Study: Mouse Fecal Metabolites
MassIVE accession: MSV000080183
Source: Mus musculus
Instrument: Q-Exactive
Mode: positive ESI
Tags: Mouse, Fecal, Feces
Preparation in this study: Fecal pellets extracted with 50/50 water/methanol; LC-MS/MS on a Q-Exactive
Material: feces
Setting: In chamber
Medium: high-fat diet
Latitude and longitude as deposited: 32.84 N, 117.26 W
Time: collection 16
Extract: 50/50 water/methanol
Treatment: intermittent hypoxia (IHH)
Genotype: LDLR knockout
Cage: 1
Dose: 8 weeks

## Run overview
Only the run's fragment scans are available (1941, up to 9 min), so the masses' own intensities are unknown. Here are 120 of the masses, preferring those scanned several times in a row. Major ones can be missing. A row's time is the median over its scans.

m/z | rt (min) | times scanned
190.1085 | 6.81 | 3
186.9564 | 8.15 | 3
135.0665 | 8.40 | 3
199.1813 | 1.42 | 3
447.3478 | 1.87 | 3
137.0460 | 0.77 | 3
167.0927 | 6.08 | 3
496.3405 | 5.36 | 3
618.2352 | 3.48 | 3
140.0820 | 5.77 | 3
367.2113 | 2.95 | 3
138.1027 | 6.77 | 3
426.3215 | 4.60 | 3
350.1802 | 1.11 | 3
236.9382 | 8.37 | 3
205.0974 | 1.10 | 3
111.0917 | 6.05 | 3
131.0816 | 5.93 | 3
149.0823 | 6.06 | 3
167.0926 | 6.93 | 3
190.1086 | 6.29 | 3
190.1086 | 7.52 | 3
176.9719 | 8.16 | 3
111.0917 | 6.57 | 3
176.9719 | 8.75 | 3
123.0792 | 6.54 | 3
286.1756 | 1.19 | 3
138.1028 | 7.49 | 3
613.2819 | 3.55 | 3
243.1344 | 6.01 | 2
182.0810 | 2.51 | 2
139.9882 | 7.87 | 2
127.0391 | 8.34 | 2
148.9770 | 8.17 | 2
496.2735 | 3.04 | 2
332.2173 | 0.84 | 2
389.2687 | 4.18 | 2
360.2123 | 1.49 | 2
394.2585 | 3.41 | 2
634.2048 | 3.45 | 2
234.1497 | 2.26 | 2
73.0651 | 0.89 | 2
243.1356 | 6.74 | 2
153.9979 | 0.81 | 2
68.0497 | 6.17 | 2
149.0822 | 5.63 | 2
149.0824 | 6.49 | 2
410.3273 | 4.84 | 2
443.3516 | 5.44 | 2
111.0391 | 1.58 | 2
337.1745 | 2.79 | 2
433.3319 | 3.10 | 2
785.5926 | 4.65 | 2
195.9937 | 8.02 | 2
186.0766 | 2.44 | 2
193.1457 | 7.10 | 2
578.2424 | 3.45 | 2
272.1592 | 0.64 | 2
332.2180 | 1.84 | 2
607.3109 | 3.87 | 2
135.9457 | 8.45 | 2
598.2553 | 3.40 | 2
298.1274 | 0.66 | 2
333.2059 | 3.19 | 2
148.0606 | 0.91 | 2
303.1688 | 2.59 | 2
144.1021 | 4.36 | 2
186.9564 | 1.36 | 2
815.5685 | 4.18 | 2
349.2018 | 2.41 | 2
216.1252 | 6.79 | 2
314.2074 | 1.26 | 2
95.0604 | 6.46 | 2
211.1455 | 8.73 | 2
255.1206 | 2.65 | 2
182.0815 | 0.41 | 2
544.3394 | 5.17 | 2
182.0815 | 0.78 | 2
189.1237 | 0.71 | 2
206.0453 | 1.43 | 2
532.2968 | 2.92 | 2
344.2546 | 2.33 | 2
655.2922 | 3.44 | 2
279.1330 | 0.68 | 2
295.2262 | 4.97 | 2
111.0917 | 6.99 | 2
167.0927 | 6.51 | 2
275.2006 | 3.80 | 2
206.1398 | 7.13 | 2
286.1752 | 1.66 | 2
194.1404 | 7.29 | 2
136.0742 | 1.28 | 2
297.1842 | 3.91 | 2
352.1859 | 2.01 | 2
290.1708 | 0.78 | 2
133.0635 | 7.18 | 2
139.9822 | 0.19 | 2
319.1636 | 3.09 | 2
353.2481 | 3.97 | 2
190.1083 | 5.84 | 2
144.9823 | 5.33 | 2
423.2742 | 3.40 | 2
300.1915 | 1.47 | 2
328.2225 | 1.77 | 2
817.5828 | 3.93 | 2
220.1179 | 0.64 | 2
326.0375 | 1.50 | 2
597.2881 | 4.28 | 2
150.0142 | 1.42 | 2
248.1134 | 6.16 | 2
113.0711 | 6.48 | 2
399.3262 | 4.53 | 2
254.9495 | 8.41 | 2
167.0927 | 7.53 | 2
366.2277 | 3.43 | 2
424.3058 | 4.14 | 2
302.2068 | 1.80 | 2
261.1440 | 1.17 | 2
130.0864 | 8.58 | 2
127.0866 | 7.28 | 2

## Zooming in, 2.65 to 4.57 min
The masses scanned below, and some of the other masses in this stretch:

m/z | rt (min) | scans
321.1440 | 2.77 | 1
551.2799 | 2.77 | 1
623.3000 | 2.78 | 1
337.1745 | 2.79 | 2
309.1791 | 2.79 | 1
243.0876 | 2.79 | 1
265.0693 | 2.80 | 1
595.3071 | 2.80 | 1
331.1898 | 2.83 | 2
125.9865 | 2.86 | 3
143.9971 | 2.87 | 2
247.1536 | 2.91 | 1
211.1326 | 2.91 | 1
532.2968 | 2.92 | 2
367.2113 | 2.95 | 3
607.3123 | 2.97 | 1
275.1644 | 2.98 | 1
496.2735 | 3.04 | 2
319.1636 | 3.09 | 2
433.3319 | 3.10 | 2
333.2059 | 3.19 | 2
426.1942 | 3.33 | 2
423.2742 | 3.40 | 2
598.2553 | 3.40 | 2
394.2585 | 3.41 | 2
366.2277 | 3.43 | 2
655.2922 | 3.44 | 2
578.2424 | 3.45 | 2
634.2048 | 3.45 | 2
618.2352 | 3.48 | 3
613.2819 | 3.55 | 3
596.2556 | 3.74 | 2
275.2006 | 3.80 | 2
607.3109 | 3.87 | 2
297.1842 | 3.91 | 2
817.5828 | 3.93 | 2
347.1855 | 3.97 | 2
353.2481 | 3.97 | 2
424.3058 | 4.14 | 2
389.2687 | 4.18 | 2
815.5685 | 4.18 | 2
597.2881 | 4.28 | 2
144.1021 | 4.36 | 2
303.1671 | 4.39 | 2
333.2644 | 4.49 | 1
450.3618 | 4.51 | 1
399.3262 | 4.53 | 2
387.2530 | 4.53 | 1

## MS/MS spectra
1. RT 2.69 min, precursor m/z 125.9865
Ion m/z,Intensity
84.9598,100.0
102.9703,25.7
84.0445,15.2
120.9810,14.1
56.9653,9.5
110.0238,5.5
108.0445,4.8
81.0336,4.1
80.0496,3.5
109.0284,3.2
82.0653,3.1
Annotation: Reads as calcium adduct ion (CaC3H4NO2+).

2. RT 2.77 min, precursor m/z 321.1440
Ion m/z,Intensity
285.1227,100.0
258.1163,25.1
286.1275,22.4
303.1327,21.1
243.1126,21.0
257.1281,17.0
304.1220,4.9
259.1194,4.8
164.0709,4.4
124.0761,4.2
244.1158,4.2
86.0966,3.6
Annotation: Ion C16H21N2O5+, likely [M+H]+ of C16H20N2O5; structure open.
Fragment ions: 124.0761 C7H10NO+ (loss of C9H11NO4); 164.0709 C9H10NO2+ (loss of C7H11NO3); 243.1126 C14H15N2O2+ (loss of C2H6O3); 257.1281 C15H17N2O2+ (loss of CH2O2 + H2O); 285.1227 C16H17N2O3+ (loss of 2 H2O); 303.1327 C16H19N2O4+ (loss of H2O)

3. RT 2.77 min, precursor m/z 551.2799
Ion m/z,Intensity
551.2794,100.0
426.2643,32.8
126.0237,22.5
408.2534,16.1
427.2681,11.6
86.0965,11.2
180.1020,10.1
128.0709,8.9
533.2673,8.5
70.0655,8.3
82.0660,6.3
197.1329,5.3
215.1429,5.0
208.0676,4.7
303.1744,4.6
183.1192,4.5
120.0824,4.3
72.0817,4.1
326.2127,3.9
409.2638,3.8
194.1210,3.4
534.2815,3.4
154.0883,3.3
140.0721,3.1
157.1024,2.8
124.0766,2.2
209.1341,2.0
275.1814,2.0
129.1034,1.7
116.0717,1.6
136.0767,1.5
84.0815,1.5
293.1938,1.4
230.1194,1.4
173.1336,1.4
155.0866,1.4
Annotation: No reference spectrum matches. Formula: undetermined. Losses from the precursor: H2O to 533.2673. Fragments with one fitting formula: 124.0766 C7H10NO+, 86.0965 C5H12N+, 82.0660 C5H8N+, 72.0817 C4H10N+, 70.0655 C4H8N+. Often a marker: 86.0965 (leucine or isoleucine immonium), 70.0655 (proline immonium); isomers are possible.

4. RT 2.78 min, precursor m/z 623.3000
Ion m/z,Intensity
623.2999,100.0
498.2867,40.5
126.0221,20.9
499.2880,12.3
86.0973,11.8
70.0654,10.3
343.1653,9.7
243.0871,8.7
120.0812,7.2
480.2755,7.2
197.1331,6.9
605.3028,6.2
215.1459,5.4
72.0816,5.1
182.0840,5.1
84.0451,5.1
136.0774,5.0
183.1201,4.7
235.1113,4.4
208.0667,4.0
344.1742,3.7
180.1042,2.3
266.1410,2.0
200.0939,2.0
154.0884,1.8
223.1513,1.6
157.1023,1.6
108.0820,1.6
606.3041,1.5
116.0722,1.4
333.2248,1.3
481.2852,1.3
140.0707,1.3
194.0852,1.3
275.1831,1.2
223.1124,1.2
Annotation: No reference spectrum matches. Formula: undetermined. Fragments with one fitting formula: 120.0812 C8H10N+, 86.0973 C5H12N+, 84.0451 C4H6NO+, 72.0816 C4H10N+, 70.0654 C4H8N+. Often a marker: 120.0812 (phenylalanine immonium), 86.0973 (leucine or isoleucine immonium), 70.0654 (proline immonium); isomers are possible.

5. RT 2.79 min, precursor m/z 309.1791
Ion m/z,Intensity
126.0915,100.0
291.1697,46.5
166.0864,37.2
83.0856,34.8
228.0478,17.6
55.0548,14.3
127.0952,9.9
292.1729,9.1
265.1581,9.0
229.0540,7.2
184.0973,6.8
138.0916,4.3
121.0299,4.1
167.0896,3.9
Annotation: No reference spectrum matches. Ranked ion formulas (unconfirmed): C16H25N2O4+ 0.77. If right, neutral C16H24N2O4, [M+H]+. Under C16H25N2O4+: fragments: 291.1697 C16H23N2O3+, 184.0973 C9H14NO3+, 166.0864 C9H12NO2+, 138.0916 C8H12NO+, 126.0915 C7H12NO+, 83.0856 C6H11+, 55.0548 C4H7+. Losses from the precursor: H2O to 291.1697.

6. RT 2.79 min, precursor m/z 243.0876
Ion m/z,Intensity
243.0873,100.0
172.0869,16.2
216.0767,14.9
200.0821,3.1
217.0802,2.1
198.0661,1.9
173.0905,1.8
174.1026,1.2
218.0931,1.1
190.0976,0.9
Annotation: [M+H]+ of lumichrome (C12H10N4O2); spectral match. Cc1cc2nc3[nH]c(=O)[nH]c(=O)c3nc2cc1C.
Fragment ions: 172.0869 C10H10N3+ (loss of C2HNO2); 198.0661 C11H8N3O+ (loss of CH3NO); 200.0821 C11H10N3O+ (loss of HNCO); 216.0767 C11H10N3O2+ (loss of HCN); 243.0873 precursor

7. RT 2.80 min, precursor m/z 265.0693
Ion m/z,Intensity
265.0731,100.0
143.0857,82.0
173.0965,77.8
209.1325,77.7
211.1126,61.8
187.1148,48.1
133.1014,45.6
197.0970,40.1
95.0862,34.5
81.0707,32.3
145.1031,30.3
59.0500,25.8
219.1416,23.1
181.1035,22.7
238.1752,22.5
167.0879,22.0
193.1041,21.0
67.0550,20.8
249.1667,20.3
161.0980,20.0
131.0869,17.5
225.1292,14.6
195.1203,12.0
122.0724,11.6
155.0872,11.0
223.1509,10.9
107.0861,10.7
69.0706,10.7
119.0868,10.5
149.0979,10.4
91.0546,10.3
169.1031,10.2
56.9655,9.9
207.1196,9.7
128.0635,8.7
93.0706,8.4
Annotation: Elutes with scan 6, and the two masses fit one molecule, C12H10N4O2, as [M+H]+ there and [M+Na]+ here. From this scan alone: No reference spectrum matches. Formula: undetermined. Fragments with one fitting formula: 107.0861 C8H11+, 95.0862 C7H11+, 93.0706 C7H9+, 91.0546 C7H7+, 81.0707 C6H9+, 69.0706 C5H9+, 67.0550 C5H7+, 59.0500 C3H7O+.

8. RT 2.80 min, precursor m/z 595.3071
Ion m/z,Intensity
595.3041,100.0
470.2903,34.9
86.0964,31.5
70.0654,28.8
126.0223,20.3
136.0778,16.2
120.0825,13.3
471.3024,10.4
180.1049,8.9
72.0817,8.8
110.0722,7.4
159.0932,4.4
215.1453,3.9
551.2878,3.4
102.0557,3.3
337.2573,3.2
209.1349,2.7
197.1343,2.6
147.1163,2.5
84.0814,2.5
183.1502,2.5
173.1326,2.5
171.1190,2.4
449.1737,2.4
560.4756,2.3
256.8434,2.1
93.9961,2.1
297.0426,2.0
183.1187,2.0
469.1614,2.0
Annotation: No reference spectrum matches. Formula: undetermined. Fragments with one fitting formula: 173.1326 C13H17+, 147.1163 C11H15+, 102.0557 C4H8NO2+, 86.0964 C5H12N+, 84.0814 C5H10N+, 72.0817 C4H10N+, 70.0654 C4H8N+. Often a marker: 86.0964 (leucine or isoleucine immonium), 70.0654 (proline immonium); isomers are possible.

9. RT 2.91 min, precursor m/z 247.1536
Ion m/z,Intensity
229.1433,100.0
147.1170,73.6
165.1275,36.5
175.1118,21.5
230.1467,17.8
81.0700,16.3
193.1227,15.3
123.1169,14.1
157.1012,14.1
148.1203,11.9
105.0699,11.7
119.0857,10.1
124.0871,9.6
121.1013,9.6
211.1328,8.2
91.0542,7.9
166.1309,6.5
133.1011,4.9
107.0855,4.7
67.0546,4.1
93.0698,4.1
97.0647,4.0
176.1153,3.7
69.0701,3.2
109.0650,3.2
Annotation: Ion C12H23O5+, likely [M+H]+ of C12H22O5; structure open.
Fragment ions: 67.0546 C5H7+ (loss of C7H16O5); 81.0700 C6H9+ (loss of C6H14O5); 91.0542 C7H7+; 93.0698 C7H9+; 105.0699 C8H9+; 107.0855 C8H11+; 119.0857 C9H11+; 121.1013 C9H13+; 123.1169 C9H15+ (loss of C3H8O5); 133.1011 C10H13+; 147.1170 C11H15+; 157.1012 C12H13+; 165.1275 C11H17O+; 175.1118 C12H15O+; 193.1227 C12H17O2+ (loss of 3 H2O); 211.1328 C12H19O3+ (loss of 2 H2O); 229.1433 C12H21O4+ (loss of H2O)

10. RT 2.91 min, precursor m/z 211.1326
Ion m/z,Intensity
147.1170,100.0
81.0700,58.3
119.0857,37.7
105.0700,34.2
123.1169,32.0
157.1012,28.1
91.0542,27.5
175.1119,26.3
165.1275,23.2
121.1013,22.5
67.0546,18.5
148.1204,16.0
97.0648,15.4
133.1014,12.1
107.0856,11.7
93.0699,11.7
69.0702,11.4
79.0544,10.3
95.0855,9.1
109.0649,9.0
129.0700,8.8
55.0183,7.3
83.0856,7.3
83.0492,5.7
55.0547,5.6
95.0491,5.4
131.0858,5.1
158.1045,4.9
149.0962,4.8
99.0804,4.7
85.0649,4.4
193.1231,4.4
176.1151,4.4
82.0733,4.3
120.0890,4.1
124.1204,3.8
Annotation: Comes out with scan 9, and together they fit one molecule, C12H22O5, as [M+H]+ there and [M+H-2H2O]+ here. The ion is then C12H19O3+.
Fragment ions: 55.0183 C3H3O+ (loss of C9H16O2); 55.0547 C4H7+ (loss of C8H12O3); 67.0546 C5H7+ (loss of C7H12O3); 69.0702 C5H9+ (loss of C7H10O3); 79.0544 C6H7+ (loss of C6H12O3); 81.0700 C6H9+ (loss of C6H10O3); 83.0492 C5H7O+ (loss of C7H12O2); 83.0856 C6H11+ (loss of C6H8O3); 85.0649 C5H9O+ (loss of C7H10O2); 91.0542 C7H7+ (loss of C5H12O3); 93.0699 C7H9+ (loss of C5H10O3); 95.0491 C6H7O+ (loss of C6H12O2); 95.0855 C7H11+ (loss of C5H8O3); 97.0648 C6H9O+ (loss of C6H10O2); 99.0804 C6H11O+ (loss of C6H8O2); 105.0700 C8H9+ (loss of C4H10O3); 107.0856 C8H11+ (loss of C4H8O3); 109.0649 C7H9O+ (loss of C5H10O2); 119.0857 C9H11+ (loss of C3H8O3); 121.1013 C9H13+ (loss of C3H6O3); 123.1169 C9H15+ (loss of C3H4O3); 129.0700 C10H9+; 131.0858 C10H11+; 133.1014 C10H13+ (loss of C2H6O3); 147.1170 C11H15+ (loss of CH2O2 + H2O); 149.0962 C10H13O+ (loss of C2H6O2); 157.1012 C12H13+ (loss of 3 H2O); 165.1275 C11H17O+ (loss of CH2O2); 175.1119 C12H15O+ (loss of 2 H2O); 193.1231 C12H17O2+ (loss of H2O)

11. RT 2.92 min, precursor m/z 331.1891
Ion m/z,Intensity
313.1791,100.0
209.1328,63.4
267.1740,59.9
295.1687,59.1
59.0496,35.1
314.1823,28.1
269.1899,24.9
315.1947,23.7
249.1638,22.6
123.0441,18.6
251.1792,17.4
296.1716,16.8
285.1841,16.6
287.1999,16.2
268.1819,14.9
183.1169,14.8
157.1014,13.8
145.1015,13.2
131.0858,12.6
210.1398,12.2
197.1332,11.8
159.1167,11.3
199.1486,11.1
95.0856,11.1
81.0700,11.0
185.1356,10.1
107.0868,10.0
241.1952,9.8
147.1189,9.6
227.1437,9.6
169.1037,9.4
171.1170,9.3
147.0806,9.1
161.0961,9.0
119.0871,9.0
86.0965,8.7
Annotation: Composition C20H27O4+; not identified further.
Fragment ions: 59.0496 C3H7O+; 81.0700 C6H9+; 95.0856 C7H11+; 123.0441 C7H7O2+; 131.0858 C10H11+; 145.1015 C11H13+ (loss of C9H14O4); 147.0806 C10H11O+ (loss of C10H16O3); 157.1014 C12H13+ (loss of C8H14O4); 159.1167 C12H15+ (loss of C8H12O4); 161.0961 C11H13O+ (loss of C9H14O3); 171.1170 C13H15+ (loss of C7H12O4); 183.1169 C14H15+ (loss of C6H12O4); 197.1332 C15H17+ (loss of C5H10O4); 199.1486 C15H19+ (loss of C5H8O4); 209.1328 C16H17+ (loss of C4H10O4); 210.1398 C16H18+•; 227.1437 C16H19O+ (loss of C4H8O3); 241.1952 C18H25+ (loss of C2H2O4); 249.1638 C19H21+; 251.1792 C19H23+ (loss of CH4O4); 267.1740 C19H23O+ (loss of CH2O2 + H2O); 268.1819 C19H24O+•; 269.1899 C19H25O+ (loss of CH2O3); 285.1841 C19H25O2+ (loss of CH2O2); 287.1999 C19H27O2+ (loss of CO2); 295.1687 C20H23O2+ (loss of 2 H2O); 313.1791 C20H25O3+ (loss of H2O)

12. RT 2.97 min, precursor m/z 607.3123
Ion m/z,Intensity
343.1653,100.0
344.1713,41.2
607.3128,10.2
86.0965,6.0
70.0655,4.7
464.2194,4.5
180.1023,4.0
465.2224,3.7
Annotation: Ion C33H43N4O7+, likely [M+H]+ of C33H42N4O7; structure open. Class: Tetrapyrroles and derivatives.
Fragment ions: 70.0655 C4H8N+; 86.0965 C5H12N+; 180.1023 C10H14NO2+; 343.1653 C19H23N2O4+; 464.2194 C26H30N3O5+ (loss of C7H13NO2); 607.3128 precursor

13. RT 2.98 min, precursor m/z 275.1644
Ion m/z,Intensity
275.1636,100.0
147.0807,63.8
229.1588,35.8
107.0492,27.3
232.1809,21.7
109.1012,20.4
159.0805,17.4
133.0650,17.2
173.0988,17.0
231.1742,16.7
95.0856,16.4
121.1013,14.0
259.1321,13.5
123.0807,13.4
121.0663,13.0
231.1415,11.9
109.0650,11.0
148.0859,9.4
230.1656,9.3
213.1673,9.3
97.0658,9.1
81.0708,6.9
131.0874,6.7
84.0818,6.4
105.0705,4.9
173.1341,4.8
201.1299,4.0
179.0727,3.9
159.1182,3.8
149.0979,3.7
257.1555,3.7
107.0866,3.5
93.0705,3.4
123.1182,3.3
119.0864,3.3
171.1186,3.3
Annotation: Level 4: C17H23O3+.
Fragment ions: 81.0708 C6H9+ (loss of C11H14O3); 93.0705 C7H9+ (loss of C10H14O3); 95.0856 C7H11+ (loss of C10H12O3); 97.0658 C6H9O+ (loss of C11H14O2); 105.0705 C8H9+ (loss of C9H14O3); 107.0492 C7H7O+ (loss of C10H16O2); 107.0866 C8H11+ (loss of C9H12O3); 109.0650 C7H9O+ (loss of C10H14O2); 109.1012 C8H13+ (loss of C9H10O3); 119.0864 C9H11+ (loss of C8H12O3); 121.1013 C9H13+ (loss of C8H10O3); 123.0807 C8H11O+ (loss of C9H12O2); 133.0650 C9H9O+ (loss of C8H14O2); 147.0807 C10H11O+ (loss of C7H12O2); 159.0805 C11H11O+ (loss of C6H12O2); 229.1588 C16H21O+ (loss of CH2O2); 230.1656 C16H22O+•; 231.1742 C16H23O+ (loss of CO2); 257.1555 C17H21O2+ (loss of H2O); 259.1321 C16H19O3+ (loss of CH4); 275.1636 precursor

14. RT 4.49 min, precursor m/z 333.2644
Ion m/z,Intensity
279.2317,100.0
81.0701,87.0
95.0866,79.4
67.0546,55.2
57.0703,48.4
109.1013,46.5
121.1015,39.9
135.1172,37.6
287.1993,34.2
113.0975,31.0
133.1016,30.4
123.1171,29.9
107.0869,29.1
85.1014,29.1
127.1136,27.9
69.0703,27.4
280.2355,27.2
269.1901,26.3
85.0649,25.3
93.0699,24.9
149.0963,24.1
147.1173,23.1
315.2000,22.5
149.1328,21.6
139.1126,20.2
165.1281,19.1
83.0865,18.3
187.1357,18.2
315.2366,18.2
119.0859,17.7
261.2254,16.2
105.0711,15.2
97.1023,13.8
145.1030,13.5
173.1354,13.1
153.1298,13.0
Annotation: Ion C18H37O5+, likely [M+H]+ of C18H36O5; structure open.
Fragment ions: 57.0703 C4H9+; 67.0546 C5H7+; 69.0703 C5H9+; 81.0701 C6H9+; 83.0865 C6H11+; 85.0649 C5H9O+; 85.1014 C6H13+; 93.0699 C7H9+; 95.0866 C7H11+; 97.1023 C7H13+; 109.1013 C8H13+; 119.0859 C9H11+; 121.1015 C9H13+; 123.1171 C9H15+; 133.1016 C10H13+; 135.1172 C10H15+; 139.1126 C9H15O+; 147.1173 C11H15+; 149.0963 C10H13O+; 149.1328 C11H17+; 165.1281 C11H17O+; 279.2317 C18H31O2+ (loss of 3 H2O)
Ranked candidates for C18H36O5 [M+H]+: CCCCCC(O)C(O)CC(O)CCCCCCCCC(=O)O (in silico), p=0.05; 9,10,13-trihydroxystearic acid, CCCCCC(O)CCC(O)C(O)CCCCCCCC(=O)O, p=0.04; 9,12,13-trihydroxyoctadecanoic acid, CCCCCC(O)C(O)CCC(O)CCCCCCCC(=O)O (in silico), p=0.03; something else, p=0.88

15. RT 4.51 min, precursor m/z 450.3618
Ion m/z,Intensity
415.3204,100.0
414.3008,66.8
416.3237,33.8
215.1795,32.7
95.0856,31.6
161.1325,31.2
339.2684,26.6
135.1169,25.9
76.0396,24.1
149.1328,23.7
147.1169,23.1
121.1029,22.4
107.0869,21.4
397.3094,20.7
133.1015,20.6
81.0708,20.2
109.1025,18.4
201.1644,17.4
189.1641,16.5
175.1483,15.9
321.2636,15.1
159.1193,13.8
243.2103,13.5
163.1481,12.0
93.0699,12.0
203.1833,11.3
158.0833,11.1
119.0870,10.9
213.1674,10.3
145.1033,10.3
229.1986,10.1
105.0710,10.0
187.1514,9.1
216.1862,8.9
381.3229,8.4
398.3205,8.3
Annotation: Composition C27H48NO4+; not identified further.
Fragment ions: 81.0708 C6H9+; 93.0699 C7H9+; 95.0856 C7H11+; 105.0710 C8H9+; 133.1015 C10H13+; 135.1169 C10H15+; 147.1169 C11H15+; 149.1328 C11H17+; 161.1325 C12H17+; 163.1481 C12H19+; 175.1483 C13H19+; 189.1641 C14H21+; 201.1644 C15H21+; 215.1795 C16H23+; 243.2103 C18H27+; 339.2684 C24H35O+; 397.3094 C27H41O2+ (loss of 2 H2O + NH3); 415.3204 C27H43O3+ (loss of H2O + NH3)

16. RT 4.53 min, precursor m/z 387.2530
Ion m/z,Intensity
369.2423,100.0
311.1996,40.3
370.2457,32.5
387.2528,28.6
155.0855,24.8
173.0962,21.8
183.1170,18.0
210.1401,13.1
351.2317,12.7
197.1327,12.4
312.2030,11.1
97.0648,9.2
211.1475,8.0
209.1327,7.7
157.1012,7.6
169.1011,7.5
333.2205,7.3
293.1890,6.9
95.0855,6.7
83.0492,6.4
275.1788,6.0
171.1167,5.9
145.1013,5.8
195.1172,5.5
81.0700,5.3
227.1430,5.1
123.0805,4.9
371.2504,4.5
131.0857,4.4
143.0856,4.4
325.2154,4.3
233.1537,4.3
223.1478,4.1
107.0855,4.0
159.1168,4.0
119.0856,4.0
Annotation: Composition C24H35O4+; not identified further. Class: Steroids and steroid derivatives.
Fragment ions: 81.0700 C6H9+; 83.0492 C5H7O+; 95.0855 C7H11+; 97.0648 C6H9O+; 107.0855 C8H11+; 123.0805 C8H11O+; 131.0857 C10H11+; 143.0856 C11H11+; 145.1013 C11H13+; 155.0855 C12H11+; 157.1012 C12H13+; 169.1011 C13H13+; 171.1167 C13H15+; 173.0962 C12H13O+; 183.1170 C14H15+; 195.1172 C15H15+ (loss of C9H20O4); 197.1327 C15H17+ (loss of C9H18O4); 209.1327 C16H17+ (loss of C8H18O4); 210.1401 C16H18+•; 211.1475 C16H19+ (loss of C8H16O4); 223.1478 C17H19+ (loss of C7H16O4); 227.1430 C16H19O+ (loss of C8H16O3); 233.1537 C15H21O2+ (loss of C9H14O2); 275.1788 C21H23+; 293.1890 C21H25O+; 311.1996 C21H27O2+ (loss of C3H8O2); 325.2154 C22H29O2+ (loss of C2H6O2); 333.2205 C24H29O+ (loss of 3 H2O); 351.2317 C24H31O2+ (loss of 2 H2O); 369.2423 C24H33O3+ (loss of H2O); 387.2528 precursor
Ranked candidates: 12alpha-hydroxy-3-oxochola-4,6-dien-24-oate, CC(CCC(=O)O)C1CCC2C3C=CC4=CC(=O)CCC4(C)C3CC(O)C12C as [M+H]+, p=0.30; 7alpha,12alpha-dihydroxy-3-oxochol-4-en-24-oate, CC(CCC(=O)O)C1CCC2C3C(O)CC4=CC(=O)CCC4(C)C3CC(O)C12C as [M+H-H2O]+, p=0.05; something else, p=0.65

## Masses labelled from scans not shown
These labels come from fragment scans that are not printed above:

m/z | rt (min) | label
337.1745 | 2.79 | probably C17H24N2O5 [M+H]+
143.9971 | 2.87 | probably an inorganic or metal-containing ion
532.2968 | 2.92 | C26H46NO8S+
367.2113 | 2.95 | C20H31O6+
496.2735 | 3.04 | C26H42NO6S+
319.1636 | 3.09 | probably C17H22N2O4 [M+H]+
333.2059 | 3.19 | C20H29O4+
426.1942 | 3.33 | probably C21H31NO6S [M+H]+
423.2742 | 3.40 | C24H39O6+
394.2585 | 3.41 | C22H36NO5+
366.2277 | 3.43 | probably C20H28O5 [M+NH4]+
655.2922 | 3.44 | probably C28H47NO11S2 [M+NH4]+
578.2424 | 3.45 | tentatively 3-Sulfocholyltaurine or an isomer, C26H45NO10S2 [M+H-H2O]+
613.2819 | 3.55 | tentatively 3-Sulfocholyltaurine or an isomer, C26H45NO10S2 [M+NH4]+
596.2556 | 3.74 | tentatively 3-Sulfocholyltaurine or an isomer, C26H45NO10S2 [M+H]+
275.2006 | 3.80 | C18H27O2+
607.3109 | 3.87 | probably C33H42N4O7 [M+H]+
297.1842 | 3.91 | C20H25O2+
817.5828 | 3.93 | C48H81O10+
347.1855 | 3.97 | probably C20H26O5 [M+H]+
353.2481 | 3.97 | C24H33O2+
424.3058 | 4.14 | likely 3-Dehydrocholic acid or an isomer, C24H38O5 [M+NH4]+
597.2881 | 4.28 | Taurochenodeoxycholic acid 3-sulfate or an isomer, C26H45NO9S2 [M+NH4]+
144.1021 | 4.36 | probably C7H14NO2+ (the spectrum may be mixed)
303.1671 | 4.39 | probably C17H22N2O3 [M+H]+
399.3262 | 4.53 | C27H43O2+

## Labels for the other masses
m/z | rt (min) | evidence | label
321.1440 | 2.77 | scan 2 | probably C16H20N2O5 [M+H]+
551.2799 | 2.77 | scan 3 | unlabelled
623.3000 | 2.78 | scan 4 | unlabelled
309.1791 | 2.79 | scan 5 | unlabelled
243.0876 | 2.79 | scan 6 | putatively lumichrome, C12H10N4O2 [M+H]+
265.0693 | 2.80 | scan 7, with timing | probably [M+Na]+ of the molecule that gives 243.0876 (putatively lumichrome)
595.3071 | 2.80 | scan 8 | unlabelled
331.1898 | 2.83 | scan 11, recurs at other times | C20H27O4+ (perhaps background, or a peak's tail)
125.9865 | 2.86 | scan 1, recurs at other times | probably a calcium adduct ion (perhaps background, or a peak's tail)
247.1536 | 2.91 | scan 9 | probably C12H22O5 [M+H]+
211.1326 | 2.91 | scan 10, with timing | probably [M+H-2H2O]+ of the molecule that gives 247.1536 (C12H22O5)
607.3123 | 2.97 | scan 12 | probably C33H42N4O7 [M+H]+
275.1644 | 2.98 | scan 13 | C17H23O3+
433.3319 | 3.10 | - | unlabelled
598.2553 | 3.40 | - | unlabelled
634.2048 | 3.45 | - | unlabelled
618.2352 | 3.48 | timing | probably [M+Na]+ of the molecule that gives 613.2819 (tentatively 3-Sulfocholyltaurine or an isomer)
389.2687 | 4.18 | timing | probably [M+H-H2O]+ of the molecule that gives 424.3058 (likely 3-Dehydrocholic acid or an isomer)
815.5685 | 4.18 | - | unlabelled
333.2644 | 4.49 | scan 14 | probably C18H36O5 [M+H]+
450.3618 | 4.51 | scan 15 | C27H48NO4+
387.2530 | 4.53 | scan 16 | C24H35O4+

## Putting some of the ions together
- At 2.79 min, 2 masses probably come from one molecule, putatively lumichrome (C12H10N4O2): 243.0876 [M+H]+ and 265.0693 [M+Na]+.
- At 2.91 min, 2 masses probably come from one molecule, C12H22O5: 247.1536 [M+H]+ and 211.1326 [M+H-2H2O]+.
- At 3.55 min, 2 masses probably come from one molecule, tentatively 3-Sulfocholyltaurine or an isomer (C26H45NO10S2): 613.2819 [M+NH4]+ and 618.2352 [M+Na]+.
- At 4.14 min, 2 masses probably come from one molecule, likely 3-Dehydrocholic acid or an isomer (C24H38O5): 424.3058 [M+NH4]+ and 389.2687 [M+H-H2O]+.